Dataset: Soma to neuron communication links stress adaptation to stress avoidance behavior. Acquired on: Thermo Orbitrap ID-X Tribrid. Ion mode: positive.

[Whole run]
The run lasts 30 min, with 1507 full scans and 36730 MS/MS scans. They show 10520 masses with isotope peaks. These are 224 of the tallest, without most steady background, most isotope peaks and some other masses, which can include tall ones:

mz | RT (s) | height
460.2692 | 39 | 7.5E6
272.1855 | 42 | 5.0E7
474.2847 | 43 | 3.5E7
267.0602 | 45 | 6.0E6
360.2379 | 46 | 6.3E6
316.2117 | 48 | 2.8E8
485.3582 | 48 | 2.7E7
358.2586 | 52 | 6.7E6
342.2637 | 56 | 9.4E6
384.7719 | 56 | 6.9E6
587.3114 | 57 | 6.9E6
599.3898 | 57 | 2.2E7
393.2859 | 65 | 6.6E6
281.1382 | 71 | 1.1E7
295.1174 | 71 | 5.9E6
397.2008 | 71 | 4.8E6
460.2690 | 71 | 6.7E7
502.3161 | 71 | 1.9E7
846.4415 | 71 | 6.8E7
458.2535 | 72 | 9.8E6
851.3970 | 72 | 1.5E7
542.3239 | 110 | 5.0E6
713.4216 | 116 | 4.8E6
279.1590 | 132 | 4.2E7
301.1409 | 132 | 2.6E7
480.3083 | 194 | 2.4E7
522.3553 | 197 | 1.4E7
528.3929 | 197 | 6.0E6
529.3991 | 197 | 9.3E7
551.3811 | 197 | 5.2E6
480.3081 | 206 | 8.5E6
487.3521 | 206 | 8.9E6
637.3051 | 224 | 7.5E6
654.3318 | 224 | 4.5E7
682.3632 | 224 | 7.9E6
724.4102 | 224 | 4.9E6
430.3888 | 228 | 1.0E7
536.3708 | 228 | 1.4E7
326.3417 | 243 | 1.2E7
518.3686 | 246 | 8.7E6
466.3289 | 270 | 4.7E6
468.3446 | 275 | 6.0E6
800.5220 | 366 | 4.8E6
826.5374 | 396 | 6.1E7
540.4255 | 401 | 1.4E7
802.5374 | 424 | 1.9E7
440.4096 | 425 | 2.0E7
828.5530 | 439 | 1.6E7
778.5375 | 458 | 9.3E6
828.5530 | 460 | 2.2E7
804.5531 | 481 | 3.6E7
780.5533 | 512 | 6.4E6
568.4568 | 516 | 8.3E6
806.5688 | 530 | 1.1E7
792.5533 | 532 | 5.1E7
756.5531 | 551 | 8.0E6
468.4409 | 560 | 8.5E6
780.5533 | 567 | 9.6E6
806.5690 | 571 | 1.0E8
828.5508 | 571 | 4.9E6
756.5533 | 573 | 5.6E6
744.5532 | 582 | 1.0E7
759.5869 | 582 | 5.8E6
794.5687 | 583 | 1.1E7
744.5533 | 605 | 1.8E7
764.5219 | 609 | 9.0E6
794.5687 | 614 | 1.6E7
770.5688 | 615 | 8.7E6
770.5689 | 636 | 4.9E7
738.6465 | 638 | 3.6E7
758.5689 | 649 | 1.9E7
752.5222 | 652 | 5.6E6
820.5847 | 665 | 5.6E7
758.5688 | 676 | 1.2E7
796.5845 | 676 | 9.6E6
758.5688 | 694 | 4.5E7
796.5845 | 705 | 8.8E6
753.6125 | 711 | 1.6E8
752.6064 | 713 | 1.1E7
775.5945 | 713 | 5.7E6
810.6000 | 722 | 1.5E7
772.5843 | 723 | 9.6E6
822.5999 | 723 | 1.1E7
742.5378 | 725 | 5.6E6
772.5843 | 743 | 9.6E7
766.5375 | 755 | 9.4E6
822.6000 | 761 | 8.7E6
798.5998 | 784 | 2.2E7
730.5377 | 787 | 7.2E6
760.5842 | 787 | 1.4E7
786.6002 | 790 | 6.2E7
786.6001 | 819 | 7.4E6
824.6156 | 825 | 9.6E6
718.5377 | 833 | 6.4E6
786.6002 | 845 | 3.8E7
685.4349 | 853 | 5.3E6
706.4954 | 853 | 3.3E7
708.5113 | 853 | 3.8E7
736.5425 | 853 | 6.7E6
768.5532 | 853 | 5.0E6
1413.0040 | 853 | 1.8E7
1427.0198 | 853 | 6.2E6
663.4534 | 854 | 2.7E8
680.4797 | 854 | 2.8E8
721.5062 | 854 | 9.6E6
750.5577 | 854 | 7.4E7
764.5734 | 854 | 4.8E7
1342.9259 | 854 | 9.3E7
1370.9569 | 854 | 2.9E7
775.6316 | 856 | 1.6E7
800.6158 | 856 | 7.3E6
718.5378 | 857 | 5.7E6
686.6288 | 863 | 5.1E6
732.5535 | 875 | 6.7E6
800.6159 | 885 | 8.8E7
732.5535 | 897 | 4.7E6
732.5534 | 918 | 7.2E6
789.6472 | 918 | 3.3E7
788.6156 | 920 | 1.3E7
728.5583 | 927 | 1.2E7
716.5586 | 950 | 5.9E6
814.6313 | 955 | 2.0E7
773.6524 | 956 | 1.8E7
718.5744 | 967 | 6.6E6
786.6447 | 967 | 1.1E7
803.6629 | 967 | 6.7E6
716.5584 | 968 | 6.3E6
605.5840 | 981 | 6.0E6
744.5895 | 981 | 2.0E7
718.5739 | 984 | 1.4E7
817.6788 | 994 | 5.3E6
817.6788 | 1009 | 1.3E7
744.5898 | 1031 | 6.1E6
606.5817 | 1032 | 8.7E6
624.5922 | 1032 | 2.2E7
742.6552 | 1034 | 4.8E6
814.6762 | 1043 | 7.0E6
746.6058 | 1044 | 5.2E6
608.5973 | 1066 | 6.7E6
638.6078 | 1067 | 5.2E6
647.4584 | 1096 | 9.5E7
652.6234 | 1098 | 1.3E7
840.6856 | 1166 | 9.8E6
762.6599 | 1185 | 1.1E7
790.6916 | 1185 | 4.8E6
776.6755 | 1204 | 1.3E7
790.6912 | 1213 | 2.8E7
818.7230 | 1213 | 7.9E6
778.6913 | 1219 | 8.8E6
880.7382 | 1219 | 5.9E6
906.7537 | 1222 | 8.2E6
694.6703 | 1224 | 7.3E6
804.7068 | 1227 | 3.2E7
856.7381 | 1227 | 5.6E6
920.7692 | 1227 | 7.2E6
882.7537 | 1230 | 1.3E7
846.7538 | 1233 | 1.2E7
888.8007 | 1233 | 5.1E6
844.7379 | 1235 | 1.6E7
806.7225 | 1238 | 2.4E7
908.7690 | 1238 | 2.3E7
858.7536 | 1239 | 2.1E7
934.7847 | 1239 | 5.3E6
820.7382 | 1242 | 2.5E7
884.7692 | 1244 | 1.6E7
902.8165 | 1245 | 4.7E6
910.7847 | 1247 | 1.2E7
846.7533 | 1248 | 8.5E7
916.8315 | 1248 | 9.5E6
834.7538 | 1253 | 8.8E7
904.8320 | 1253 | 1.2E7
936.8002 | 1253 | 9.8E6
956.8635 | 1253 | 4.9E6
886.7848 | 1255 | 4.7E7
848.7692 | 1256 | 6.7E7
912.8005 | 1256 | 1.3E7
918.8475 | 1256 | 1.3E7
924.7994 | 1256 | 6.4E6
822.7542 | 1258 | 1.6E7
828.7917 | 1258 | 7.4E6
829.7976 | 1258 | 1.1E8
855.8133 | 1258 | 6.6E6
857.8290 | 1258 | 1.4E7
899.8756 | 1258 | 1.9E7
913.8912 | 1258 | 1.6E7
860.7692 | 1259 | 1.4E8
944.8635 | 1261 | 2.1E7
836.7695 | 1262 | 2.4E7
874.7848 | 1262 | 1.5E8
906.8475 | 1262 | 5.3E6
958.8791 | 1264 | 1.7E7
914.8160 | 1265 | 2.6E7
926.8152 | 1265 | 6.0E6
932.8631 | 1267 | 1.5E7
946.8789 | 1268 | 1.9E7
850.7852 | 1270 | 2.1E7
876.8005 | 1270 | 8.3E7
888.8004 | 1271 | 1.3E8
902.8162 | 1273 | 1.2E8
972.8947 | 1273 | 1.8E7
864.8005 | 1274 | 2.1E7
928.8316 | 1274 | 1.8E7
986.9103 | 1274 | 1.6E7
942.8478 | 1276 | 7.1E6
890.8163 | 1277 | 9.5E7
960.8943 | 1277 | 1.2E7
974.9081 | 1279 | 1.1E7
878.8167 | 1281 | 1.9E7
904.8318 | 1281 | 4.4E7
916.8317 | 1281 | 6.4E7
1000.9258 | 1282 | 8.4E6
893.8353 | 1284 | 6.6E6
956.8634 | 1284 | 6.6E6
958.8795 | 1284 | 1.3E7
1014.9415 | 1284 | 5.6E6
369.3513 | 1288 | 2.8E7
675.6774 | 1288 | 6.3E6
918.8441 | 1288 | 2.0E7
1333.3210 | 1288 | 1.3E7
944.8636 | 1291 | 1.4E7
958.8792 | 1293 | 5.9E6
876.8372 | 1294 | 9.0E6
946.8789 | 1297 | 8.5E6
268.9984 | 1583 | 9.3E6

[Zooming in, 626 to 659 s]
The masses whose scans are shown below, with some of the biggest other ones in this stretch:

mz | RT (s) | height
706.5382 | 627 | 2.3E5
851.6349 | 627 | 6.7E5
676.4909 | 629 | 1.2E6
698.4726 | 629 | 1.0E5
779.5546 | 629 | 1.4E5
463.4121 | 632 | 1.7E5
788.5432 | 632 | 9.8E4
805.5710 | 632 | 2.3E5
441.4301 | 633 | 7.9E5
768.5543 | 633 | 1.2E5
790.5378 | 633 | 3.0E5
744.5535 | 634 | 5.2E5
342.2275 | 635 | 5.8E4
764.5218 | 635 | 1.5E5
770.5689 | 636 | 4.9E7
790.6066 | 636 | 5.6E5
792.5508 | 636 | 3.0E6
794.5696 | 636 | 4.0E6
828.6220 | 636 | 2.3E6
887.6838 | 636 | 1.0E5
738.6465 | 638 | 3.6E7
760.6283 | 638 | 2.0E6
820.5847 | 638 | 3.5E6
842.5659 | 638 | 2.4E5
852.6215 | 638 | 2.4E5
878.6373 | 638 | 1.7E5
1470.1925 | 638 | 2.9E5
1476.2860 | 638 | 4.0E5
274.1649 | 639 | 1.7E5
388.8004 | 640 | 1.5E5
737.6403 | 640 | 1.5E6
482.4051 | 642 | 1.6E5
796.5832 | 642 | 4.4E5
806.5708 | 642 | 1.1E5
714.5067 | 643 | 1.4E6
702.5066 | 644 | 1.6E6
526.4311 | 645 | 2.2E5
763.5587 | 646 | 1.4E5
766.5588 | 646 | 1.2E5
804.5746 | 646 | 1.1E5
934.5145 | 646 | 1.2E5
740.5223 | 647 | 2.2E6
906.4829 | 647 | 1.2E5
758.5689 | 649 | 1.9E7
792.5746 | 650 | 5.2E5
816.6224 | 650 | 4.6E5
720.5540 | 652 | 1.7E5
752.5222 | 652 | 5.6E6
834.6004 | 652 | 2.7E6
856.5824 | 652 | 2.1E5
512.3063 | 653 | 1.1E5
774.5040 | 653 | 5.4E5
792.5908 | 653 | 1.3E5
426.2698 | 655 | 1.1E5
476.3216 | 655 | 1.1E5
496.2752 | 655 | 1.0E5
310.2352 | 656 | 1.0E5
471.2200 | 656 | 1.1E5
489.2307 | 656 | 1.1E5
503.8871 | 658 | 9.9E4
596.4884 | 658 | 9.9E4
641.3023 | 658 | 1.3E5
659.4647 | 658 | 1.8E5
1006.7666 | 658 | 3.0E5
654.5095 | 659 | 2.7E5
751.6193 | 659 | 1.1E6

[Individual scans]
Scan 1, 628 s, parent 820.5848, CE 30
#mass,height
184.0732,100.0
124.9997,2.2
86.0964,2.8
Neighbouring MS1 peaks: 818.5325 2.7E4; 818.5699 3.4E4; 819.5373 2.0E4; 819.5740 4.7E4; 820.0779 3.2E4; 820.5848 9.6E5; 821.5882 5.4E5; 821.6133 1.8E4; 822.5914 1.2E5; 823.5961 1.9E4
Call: Ion C47H83NO8P+, likely [M+H]+ of C47H82NO8P; structure open. Estimated probability 0.96. Class: Glycerophospholipids.

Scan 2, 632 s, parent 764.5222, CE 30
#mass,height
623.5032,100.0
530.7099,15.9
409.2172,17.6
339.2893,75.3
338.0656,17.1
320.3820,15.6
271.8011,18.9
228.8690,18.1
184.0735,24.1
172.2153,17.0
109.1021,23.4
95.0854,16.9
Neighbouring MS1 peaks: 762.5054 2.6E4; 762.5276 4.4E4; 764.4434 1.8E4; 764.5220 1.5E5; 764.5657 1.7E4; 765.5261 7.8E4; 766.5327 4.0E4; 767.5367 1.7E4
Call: Ion formula C43H75NO8P+; adduct and structure open. Estimated probability 1.00. Class: Glycerophospholipids.

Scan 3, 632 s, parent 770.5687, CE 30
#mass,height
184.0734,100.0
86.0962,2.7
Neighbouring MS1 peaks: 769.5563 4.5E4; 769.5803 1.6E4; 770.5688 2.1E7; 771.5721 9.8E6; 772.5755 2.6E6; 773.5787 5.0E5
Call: Ion C43H81NO8P+, likely [M+H]+ of C43H80NO8P; structure open. Estimated probability 0.98. Class: Glycerophospholipids.

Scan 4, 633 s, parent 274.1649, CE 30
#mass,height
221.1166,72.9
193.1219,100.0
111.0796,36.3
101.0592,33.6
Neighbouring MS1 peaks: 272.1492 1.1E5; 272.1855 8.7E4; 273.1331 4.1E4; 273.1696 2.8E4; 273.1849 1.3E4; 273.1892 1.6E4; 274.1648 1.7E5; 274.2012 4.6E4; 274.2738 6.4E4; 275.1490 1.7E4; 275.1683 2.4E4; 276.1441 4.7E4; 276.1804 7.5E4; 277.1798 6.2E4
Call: Ion formula C13H24NO5+; adduct and structure open. Estimated probability 0.93.

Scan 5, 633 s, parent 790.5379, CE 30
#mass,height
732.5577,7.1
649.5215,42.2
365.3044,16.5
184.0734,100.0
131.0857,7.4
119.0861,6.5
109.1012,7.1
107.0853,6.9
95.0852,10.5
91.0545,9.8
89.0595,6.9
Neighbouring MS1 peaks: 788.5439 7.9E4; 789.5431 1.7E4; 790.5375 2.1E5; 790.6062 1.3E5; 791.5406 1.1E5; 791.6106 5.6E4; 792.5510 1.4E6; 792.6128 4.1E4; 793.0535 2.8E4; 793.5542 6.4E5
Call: Ion formula C45H77NO8P+; adduct and structure open. Estimated probability 0.99. Class: Glycerophospholipids.

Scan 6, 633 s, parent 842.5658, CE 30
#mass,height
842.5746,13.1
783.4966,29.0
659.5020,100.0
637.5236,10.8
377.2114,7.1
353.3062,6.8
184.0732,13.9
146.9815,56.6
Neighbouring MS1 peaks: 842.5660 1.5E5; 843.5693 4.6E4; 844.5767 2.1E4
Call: Appears at about the same time as scan 1, and together they fit one molecule, C47H82NO8P, as [M+H]+ there and [M+Na]+ here. So this ion is probably C47H82NNaO8P+.

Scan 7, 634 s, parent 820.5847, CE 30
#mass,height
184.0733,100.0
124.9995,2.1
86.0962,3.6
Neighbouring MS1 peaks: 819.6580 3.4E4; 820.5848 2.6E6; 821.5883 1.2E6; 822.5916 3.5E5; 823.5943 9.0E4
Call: Ion C47H83NO8P+, likely [M+H]+ of C47H82NO8P; structure open. Estimated probability 0.96. Class: Glycerophospholipids.

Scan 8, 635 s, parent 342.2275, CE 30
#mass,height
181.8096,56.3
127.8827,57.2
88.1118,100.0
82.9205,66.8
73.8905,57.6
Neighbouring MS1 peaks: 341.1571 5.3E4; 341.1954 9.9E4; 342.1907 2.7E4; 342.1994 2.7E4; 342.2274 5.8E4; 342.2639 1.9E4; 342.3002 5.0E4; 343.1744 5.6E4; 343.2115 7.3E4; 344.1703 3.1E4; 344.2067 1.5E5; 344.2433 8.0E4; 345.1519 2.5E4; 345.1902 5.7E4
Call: Best ion formula, uncertain: C18H32NO5+. Another ion of the same compound would help confirm this. Much of the strong signal is not assigned to this ion. The spectrum may be mixed.

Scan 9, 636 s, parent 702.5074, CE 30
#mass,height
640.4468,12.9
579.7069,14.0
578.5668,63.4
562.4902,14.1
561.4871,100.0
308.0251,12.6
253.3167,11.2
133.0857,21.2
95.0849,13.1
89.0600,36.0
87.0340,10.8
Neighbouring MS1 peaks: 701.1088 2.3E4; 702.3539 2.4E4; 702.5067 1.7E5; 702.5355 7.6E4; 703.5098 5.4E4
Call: Lipid: PE 33:2 (C38H72NO8P, [M+H]+).

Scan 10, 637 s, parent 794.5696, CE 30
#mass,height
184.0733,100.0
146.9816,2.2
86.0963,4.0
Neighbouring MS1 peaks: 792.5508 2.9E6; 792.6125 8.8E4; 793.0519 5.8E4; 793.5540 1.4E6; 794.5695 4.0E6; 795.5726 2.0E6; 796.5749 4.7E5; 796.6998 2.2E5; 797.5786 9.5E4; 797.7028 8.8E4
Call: Ion C45H81NO8P+, likely [M+H]+ of C45H80NO8P; structure open. Estimated probability 1.00. Class: Glycerophospholipids.

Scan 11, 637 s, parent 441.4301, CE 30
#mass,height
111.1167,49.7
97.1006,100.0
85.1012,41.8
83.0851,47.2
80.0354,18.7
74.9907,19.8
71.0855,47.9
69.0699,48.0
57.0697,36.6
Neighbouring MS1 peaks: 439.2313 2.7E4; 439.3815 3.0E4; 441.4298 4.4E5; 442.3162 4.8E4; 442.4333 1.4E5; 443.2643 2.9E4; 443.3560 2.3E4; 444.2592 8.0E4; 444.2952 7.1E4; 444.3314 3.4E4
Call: Ion formula C28H57O3+; adduct and structure open. Estimated probability 0.97.

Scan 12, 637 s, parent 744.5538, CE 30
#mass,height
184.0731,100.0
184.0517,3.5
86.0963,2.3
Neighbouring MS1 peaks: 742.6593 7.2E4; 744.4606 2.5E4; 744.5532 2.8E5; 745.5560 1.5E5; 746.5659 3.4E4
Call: Ion formula C41H79NO8P+; adduct and structure open. Estimated probability 0.90. Class: Glycerophospholipids.

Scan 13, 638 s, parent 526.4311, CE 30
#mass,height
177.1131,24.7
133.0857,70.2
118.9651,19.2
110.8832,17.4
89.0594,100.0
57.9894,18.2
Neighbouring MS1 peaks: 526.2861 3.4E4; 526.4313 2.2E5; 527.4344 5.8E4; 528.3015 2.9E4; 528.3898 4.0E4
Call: Ion C27H60NO8+, likely [M+NH4]+ of C27H56O8; structure open. Estimated probability 0.93. Class: Organooxygen compounds.
Ranked candidates for C27H56O8 [M+NH4]+: CCCCCCCCCCCCCOCCOCCOCCOCCOCCOCCOCCO (19%); CCCCCCCCCCCC(C)OCCOCCOCCOCCOCCOCCOCCO (in silico) (10%); something else (71%)

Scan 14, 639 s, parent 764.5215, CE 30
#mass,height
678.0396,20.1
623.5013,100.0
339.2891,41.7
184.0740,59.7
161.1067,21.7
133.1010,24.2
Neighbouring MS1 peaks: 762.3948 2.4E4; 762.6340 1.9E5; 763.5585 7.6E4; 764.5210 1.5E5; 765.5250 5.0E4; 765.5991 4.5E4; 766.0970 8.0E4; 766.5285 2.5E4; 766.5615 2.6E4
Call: Ion formula C43H75NO8P+; adduct and structure open. Estimated probability 0.99. Class: Glycerophospholipids.

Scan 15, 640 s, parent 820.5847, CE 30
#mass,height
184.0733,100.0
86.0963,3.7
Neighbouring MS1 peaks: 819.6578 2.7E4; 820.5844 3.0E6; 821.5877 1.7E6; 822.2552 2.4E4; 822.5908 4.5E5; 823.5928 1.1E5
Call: Ion C47H83NO8P+, likely [M+H]+ of C47H82NO8P; structure open. Estimated probability 0.96. Class: Glycerophospholipids.

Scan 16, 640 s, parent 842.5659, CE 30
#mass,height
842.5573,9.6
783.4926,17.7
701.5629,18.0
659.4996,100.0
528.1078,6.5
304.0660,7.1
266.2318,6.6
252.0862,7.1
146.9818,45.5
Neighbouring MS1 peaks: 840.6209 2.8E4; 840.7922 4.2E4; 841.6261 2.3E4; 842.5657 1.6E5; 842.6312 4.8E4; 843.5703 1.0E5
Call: This mass peaks at the same time as that of scan 1, and together they fit one molecule, C47H82NO8P, as [M+H]+ there and [M+Na]+ here. So this ion is probably C47H82NNaO8P+.

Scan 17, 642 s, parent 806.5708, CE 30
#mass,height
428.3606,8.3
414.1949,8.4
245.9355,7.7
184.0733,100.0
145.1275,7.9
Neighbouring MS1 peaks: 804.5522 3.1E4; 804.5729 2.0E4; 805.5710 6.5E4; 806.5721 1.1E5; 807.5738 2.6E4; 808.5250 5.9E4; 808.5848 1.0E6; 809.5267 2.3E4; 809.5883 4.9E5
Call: phosphatidylcholine; PC 38:6; C46H80NO8P; [M+H]+. Sum composition; the individual chains are not resolved.

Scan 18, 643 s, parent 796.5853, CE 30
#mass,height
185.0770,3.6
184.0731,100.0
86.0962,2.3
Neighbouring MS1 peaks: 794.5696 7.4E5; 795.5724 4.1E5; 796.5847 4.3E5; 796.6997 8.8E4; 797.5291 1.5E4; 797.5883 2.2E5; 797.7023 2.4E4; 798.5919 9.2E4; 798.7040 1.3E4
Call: Ion C45H83NO8P+, likely [M+H]+ of C45H82NO8P; structure open. Estimated probability 0.99. Class: Glycerophospholipids.

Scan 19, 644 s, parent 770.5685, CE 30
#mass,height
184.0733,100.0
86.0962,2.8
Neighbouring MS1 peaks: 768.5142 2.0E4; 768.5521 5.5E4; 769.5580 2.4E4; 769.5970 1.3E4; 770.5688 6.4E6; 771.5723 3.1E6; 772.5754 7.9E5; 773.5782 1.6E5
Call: Ion C43H81NO8P+, likely [M+H]+ of C43H80NO8P; structure open. Estimated probability 0.98. Class: Glycerophospholipids.

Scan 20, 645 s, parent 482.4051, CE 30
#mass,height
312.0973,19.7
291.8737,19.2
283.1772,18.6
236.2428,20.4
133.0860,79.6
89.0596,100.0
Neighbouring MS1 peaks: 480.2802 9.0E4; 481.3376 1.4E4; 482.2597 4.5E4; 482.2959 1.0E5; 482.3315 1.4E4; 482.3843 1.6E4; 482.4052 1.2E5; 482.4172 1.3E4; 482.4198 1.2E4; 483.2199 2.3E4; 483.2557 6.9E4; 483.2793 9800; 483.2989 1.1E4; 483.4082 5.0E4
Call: Ion C25H56NO7+, likely [M+NH4]+ of C25H52O7; structure open. Estimated probability 0.96. Class: Organooxygen compounds.

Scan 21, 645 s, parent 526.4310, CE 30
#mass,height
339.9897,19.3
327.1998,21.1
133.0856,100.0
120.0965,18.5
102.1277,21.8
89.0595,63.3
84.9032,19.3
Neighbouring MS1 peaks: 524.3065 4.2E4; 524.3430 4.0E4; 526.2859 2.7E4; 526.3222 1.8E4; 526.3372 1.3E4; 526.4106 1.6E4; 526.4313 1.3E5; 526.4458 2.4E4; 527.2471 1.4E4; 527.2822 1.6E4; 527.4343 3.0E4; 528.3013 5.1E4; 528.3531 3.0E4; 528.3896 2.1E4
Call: Ion formula C27H60NO8+; adduct and structure open. Estimated probability 0.98. Class: Organooxygen compounds.

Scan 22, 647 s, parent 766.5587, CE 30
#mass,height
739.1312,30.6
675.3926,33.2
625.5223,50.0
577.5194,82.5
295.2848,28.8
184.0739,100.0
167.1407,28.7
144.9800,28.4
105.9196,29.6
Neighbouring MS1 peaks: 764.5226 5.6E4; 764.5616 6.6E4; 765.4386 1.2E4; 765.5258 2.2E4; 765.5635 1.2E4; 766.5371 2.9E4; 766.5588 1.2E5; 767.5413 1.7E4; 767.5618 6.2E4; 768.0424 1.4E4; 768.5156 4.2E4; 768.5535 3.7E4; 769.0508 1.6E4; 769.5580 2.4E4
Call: [M+NH4]+ of PG 34:1, C40H77O10P (rule-based lipid annotation).

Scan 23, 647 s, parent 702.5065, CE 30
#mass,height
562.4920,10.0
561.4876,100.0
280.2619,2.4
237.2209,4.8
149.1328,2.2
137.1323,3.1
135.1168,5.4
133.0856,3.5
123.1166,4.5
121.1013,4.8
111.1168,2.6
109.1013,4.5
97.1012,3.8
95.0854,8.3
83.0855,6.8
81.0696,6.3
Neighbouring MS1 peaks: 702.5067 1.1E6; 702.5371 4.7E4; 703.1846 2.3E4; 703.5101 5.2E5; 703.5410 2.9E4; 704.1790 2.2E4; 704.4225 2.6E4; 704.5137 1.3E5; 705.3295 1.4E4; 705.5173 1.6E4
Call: Lipid: PE 33:2 (C38H72NO8P, [M+H]+).

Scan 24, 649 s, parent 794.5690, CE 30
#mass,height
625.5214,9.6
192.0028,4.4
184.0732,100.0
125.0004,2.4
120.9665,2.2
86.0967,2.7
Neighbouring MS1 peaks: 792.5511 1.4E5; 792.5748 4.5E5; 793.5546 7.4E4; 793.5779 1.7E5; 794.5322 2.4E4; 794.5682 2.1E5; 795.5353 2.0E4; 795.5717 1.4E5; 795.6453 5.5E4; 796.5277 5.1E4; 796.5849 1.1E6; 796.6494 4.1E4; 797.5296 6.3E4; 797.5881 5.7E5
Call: Ion formula C45H81NO8P+; adduct and structure open. Estimated probability 1.00. Class: Glycerophospholipids.

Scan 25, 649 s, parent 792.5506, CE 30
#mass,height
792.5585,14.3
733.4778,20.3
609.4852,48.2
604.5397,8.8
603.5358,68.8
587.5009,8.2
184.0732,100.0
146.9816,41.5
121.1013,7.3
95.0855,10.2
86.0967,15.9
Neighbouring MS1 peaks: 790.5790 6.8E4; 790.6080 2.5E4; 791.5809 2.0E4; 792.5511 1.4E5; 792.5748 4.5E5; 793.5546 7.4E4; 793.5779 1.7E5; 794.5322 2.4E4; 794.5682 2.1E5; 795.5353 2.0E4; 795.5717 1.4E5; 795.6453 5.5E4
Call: This mass peaks at the same time as that of scan 3, and the two masses fit one molecule, C43H80NO8P, as [M+H]+ there and [M+Na]+ here. So this ion is probably C43H80NNaO8P+.

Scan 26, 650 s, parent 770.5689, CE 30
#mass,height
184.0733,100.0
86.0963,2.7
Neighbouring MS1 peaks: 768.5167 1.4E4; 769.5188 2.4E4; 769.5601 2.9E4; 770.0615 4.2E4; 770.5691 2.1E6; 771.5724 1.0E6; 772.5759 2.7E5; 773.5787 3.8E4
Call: Ion C43H81NO8P+, likely [M+H]+ of C43H80NO8P; structure open. Estimated probability 0.98. Class: Glycerophospholipids.

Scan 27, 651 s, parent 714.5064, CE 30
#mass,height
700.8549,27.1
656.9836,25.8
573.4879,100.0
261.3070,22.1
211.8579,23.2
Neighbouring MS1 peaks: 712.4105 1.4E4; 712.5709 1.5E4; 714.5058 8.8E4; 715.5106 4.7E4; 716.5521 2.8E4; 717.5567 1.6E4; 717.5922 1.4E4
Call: Lipid: PE 34:3 (C39H72NO8P, [M+H]+).

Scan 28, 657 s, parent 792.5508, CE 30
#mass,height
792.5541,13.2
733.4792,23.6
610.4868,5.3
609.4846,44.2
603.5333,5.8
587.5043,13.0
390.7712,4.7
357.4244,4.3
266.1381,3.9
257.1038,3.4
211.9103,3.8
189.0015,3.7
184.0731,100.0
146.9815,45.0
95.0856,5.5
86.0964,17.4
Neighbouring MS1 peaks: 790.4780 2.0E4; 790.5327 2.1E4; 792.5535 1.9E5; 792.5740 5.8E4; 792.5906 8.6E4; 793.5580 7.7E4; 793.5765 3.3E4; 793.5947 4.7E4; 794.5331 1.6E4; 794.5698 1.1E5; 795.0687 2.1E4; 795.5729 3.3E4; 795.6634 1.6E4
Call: This mass peaks at the same time as that of scan 3, and the two masses fit one molecule, C43H80NO8P, as [M+H]+ there and [M+Na]+ here. That would make the ion C43H80NNaO8P+.

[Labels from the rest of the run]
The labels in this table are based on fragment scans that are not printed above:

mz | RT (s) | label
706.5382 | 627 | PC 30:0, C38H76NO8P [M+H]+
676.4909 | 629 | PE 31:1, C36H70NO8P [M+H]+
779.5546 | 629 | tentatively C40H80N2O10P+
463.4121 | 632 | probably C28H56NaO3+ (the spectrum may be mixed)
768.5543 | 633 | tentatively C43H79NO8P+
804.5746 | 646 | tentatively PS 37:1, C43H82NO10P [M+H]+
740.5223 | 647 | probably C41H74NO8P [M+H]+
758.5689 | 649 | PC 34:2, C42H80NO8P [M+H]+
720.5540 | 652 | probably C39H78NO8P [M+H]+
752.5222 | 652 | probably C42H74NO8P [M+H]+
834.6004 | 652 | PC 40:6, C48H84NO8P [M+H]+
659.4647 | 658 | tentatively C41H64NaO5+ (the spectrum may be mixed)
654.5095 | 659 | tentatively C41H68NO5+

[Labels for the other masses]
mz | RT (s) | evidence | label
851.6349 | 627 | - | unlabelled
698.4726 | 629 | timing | probably [M+Na]+ of the molecule that gives 676.4909 (PE 31:1)
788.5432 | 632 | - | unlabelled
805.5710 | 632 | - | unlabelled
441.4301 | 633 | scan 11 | C28H57O3+
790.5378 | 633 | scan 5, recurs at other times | C45H77NO8P+ (perhaps background, or a peak's tail)
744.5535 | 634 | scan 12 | C41H79NO8P+
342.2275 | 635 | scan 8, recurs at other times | tentatively C18H32NO5+ (the spectrum may be mixed) (perhaps background, or a peak's tail)
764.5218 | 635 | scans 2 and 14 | C43H75NO8P+
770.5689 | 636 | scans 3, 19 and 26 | probably C43H80NO8P [M+H]+
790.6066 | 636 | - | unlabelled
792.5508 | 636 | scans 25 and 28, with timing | probably [M+Na]+ of the molecule that gives 770.5689 (C43H80NO8P)
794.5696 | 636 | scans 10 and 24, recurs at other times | probably C45H80NO8P [M+H]+ (perhaps background, or a peak's tail)
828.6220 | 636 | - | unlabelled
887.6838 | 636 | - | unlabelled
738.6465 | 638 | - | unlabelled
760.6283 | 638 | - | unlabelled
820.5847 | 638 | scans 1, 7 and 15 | probably C47H82NO8P [M+H]+
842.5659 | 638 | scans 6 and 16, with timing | probably [M+Na]+ of the molecule that gives 820.5847 (C47H82NO8P)
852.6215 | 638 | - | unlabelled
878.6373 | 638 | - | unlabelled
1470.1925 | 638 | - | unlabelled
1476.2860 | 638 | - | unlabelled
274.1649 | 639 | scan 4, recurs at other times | C13H24NO5+ (perhaps background, or a peak's tail)
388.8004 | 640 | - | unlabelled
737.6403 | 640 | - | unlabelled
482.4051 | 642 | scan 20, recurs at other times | probably C25H52O7 [M+NH4]+ (perhaps background, or a peak's tail)
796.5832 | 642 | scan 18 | probably C45H82NO8P [M+H]+
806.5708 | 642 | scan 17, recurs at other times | PC 38:6, C46H80NO8P [M+H]+ (perhaps background, or a peak's tail)
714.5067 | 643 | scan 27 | PE 34:3, C39H72NO8P [M+H]+
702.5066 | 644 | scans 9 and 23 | PE 33:2, C38H72NO8P [M+H]+
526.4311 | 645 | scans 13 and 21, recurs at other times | probably C27H56O8 [M+NH4]+ (perhaps background, or a peak's tail)
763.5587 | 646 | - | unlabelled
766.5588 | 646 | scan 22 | PG 34:1 or its isomer BMP, C40H77O10P [M+NH4]+
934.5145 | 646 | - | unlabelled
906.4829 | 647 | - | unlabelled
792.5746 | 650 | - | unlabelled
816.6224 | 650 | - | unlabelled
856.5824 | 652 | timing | probably [M+Na]+ of the molecule that gives 834.6004 (PC 40:6)
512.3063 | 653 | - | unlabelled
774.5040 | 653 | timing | probably [M+Na]+ of the molecule that gives 752.5222 (C42H74NO8P)
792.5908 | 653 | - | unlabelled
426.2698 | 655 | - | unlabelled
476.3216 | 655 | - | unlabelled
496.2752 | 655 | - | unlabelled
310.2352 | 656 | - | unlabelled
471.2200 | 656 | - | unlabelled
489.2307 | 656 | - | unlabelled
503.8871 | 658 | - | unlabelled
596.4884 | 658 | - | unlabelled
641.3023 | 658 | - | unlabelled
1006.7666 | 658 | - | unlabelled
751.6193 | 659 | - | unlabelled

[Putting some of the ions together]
- At 629 s, 2 masses probably come from one molecule, PE 31:1 (C36H70NO8P): 676.4909 [M+H]+ and 698.4726 [M+Na]+.
- At 636 s, 2 masses probably come from one molecule, C43H80NO8P: 770.5689 [M+H]+ and 792.5508 [M+Na]+.
- At 638 s, 2 masses probably come from one molecule, C47H82NO8P: 820.5847 [M+H]+ and 842.5659 [M+Na]+.
- At 652 s, 2 masses probably come from one molecule, PC 40:6 (C48H84NO8P): 834.6004 [M+H]+ and 856.5824 [M+Na]+.
- At 652 s, 2 masses probably come from one molecule, C42H74NO8P: 752.5222 [M+H]+ and 774.5040 [M+Na]+.